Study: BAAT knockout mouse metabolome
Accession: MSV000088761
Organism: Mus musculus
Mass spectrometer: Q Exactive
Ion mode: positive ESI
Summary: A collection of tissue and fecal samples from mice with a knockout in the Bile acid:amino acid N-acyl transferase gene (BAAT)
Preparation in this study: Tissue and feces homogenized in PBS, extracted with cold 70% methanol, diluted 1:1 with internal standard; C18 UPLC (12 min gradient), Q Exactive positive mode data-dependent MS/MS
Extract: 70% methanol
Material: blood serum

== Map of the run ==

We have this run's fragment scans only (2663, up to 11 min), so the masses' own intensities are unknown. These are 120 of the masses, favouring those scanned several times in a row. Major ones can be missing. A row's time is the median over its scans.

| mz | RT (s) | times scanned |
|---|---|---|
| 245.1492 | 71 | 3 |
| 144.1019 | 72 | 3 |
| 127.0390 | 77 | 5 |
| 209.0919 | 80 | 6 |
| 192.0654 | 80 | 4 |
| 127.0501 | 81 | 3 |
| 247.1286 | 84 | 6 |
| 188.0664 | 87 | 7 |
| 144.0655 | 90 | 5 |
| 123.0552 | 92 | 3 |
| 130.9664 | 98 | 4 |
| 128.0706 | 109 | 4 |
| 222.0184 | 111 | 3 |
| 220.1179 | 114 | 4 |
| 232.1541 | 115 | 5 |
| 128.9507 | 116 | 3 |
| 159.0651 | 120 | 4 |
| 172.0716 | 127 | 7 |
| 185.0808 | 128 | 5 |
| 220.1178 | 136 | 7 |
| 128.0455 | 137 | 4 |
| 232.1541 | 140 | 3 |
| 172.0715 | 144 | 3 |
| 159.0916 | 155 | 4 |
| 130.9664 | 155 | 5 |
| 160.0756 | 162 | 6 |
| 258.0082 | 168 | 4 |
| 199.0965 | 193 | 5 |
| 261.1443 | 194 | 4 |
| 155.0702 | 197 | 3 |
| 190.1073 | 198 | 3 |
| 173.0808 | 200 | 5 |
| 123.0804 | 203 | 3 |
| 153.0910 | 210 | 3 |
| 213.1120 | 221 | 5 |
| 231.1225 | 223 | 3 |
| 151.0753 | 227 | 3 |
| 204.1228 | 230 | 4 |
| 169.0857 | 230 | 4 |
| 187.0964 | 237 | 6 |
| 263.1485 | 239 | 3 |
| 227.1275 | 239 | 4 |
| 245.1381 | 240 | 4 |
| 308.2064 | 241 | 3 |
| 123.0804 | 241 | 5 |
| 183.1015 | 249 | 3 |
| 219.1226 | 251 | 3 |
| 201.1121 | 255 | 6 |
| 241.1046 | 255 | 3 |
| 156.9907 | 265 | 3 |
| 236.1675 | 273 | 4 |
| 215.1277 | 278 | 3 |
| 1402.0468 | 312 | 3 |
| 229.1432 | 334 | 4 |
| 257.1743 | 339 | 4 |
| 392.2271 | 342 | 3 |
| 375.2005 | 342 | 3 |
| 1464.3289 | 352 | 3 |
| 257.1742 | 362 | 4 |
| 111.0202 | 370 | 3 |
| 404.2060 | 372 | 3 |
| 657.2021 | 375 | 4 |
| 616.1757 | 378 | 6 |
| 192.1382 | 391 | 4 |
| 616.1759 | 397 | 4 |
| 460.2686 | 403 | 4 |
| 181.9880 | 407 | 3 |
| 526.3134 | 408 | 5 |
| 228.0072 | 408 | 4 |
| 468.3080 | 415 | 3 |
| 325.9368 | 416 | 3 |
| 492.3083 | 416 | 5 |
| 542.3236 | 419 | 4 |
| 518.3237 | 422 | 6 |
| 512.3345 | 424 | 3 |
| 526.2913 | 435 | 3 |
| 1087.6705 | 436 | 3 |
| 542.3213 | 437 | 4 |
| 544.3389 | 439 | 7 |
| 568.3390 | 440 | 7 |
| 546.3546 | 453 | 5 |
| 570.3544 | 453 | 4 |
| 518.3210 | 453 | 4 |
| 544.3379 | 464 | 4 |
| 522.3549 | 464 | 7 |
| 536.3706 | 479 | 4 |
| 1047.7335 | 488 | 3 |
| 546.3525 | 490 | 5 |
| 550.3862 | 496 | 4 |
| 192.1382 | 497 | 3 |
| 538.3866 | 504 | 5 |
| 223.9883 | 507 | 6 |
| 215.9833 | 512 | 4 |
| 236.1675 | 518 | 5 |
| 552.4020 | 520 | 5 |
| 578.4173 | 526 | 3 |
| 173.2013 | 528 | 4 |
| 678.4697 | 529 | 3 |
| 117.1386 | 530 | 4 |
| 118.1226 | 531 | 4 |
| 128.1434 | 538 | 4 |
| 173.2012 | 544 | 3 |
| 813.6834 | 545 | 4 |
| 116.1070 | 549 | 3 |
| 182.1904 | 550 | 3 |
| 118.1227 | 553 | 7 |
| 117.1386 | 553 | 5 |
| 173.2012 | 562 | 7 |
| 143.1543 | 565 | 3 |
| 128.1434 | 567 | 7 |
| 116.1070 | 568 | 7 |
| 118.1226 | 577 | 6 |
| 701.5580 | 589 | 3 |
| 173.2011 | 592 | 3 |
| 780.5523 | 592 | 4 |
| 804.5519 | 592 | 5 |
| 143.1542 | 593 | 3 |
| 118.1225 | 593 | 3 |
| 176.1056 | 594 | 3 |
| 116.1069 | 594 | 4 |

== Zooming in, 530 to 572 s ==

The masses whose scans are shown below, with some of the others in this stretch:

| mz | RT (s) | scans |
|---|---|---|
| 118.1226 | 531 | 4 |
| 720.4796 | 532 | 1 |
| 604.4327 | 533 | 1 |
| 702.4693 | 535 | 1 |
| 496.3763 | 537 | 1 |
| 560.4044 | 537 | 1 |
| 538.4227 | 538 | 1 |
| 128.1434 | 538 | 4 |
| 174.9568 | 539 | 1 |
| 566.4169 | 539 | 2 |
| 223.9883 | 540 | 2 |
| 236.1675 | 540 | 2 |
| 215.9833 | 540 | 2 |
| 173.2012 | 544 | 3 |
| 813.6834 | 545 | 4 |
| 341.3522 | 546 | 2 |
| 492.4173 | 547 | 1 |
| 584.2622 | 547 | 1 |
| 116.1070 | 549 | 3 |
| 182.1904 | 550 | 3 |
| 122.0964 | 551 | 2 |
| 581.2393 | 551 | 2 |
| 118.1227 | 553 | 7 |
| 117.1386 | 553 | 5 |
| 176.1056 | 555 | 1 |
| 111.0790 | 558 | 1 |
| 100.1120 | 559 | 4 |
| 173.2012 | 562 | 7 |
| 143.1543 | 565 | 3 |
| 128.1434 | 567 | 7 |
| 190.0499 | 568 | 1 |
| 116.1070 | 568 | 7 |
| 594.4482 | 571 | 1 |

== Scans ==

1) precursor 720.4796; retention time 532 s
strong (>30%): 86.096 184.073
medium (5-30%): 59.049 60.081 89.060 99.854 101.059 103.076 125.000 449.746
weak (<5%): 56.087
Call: Best ion formula, uncertain: C37H71NO10P+.

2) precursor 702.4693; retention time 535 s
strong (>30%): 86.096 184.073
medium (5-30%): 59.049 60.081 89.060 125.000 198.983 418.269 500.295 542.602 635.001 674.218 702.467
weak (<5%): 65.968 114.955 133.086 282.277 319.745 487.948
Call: Best ion formula, uncertain: C37H69NO9P+. Another ion of the same compound would help confirm this.

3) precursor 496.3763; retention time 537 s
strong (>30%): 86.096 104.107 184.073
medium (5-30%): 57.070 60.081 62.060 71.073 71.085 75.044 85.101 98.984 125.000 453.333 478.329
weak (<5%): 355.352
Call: Tentatively the lipid LPC O-17:0 (C25H54NO6P, [M+H]+).

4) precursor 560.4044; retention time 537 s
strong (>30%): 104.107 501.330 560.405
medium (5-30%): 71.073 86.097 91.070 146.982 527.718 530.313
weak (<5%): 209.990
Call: Fragment formulas: 501.330 C25H51NaO6P+, 104.107 C5H14NO+, 86.097 C5H12N+. Probably LPC O-20:0, C28H60NO6P, as [M+Na]+.

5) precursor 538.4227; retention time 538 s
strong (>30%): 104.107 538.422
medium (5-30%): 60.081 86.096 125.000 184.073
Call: Elutes with scan 4, and together they fit one molecule, C28H60NO6P, as [M+Na]+ there and [M+H]+ here. The ion is then C28H61NO6P+.

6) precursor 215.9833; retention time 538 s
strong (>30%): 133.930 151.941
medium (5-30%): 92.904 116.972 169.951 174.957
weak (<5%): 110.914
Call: Reads as inorganic or metal-containing ion.

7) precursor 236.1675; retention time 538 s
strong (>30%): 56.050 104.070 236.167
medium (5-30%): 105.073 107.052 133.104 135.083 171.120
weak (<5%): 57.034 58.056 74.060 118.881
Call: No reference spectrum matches. Candidate ion formulas, none certain: C11H26NO2S+ 0.84. If right, neutral C11H25NO2S, [M+H]+. Under C11H26NO2S+: assigned ions: 171.120 C10H19S+, 135.083 C6H15OS+, 133.104 C7H17S+, 107.052 C4H11OS+, 104.070 C4H10NO2+, 56.050 C3H6N+.

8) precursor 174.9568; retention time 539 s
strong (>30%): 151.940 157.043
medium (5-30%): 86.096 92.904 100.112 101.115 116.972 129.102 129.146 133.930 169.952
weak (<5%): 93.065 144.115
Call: Reads as inorganic or metal-containing ion.

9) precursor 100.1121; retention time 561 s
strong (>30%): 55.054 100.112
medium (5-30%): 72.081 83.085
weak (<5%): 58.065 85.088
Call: The ion is C6H14N+. Likely class: Organonitrogen compounds.

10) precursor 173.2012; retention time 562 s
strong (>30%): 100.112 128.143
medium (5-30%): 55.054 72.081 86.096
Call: Fragment formulas: 128.143 C8H18N+, 100.112 C6H14N+. C10H25N2+; most likely C10H24N2 as [M+H]+. No structure assigned. Likely class: Organonitrogen compounds.
Possible structures for C10H24N2 [M+H]+ (probability): 13% 1-N,1-N,3-N-triethylbutane-1,3-diamine, CCNC(C)CCN(CC)CC; 87% not listed

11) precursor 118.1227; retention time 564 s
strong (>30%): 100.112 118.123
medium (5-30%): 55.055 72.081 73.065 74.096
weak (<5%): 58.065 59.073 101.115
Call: C6H16NO+; most likely C6H15NO as [M+H]+. No structure assigned.
Possible structures for C6H15NO [M+H]+ (probability): 38% N,N-Diethylethanolamine, CCN(CC)CCO; 7% 3-(ethylamino)butan-2-ol, CCNC(C)C(C)O; 55% not listed

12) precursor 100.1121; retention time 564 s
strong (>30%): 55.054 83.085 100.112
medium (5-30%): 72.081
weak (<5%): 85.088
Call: The ion is C6H14N+. Likely class: Organonitrogen compounds.

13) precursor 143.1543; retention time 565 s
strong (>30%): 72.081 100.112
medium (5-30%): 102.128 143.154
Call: Assigned ions: 102.128 C6H16N+, 100.112 C6H14N+, 72.081 C4H10N+. The ion is C8H19N2+.

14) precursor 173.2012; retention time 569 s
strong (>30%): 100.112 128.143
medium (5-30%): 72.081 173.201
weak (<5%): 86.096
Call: Assigned product ions: 128.143 C8H18N+, 100.112 C6H14N+, 86.096 C5H12N+, 72.081 C4H10N+. C10H25N2+; most likely C10H24N2 as [M+H]+. No structure assigned.
Possible structures for C10H24N2 [M+H]+ (probability): 13% 1-N,1-N,3-N-triethylbutane-1,3-diamine, CCNC(C)CCN(CC)CC; 87% not listed

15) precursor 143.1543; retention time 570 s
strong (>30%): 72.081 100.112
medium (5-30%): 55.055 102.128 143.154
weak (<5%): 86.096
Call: The ion is C8H19N2+.

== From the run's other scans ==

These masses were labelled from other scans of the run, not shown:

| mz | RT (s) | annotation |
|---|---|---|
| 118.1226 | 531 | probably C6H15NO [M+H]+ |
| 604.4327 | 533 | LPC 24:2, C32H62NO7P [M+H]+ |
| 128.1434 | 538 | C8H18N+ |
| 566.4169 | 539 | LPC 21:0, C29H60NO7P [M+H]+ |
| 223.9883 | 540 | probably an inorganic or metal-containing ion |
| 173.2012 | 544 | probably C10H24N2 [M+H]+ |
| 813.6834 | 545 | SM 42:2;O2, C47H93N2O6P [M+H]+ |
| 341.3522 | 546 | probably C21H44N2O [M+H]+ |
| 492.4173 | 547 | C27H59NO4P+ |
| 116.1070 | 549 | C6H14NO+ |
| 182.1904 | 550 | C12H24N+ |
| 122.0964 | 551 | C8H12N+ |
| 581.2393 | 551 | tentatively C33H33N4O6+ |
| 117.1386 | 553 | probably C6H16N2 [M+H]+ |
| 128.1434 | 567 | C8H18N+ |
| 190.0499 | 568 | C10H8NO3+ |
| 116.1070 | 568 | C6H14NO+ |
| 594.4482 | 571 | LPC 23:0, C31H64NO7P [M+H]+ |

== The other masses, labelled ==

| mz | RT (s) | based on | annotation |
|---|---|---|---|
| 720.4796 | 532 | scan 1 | tentatively C37H71NO10P+ |
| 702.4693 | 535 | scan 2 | tentatively C37H69NO9P+ |
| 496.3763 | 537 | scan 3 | tentatively LPC O-17:0, C25H54NO6P [M+H]+ |
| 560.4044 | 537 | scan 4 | likely LPC O-20:0, C28H60NO6P [M+Na]+ |
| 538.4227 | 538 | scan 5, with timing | probably [M+H]+ of the molecule that gives 560.4044 (likely LPC O-20:0) |
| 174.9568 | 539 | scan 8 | probably an inorganic or metal-containing ion |
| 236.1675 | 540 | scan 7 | not assigned |
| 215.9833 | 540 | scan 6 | probably an inorganic or metal-containing ion |
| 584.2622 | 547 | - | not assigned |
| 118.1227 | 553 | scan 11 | probably C6H15NO [M+H]+ |
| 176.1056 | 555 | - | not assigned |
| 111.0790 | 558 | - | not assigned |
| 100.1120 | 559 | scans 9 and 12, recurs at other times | C6H14N+ (perhaps background, or a peak's tail) |
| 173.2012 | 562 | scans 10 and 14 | probably C10H24N2 [M+H]+ |
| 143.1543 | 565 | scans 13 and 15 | C8H19N2+ |

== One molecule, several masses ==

- At 537 s, 2 masses probably come from one molecule, likely LPC O-20:0 (C28H60NO6P): 560.4044 [M+Na]+ and 538.4227 [M+H]+.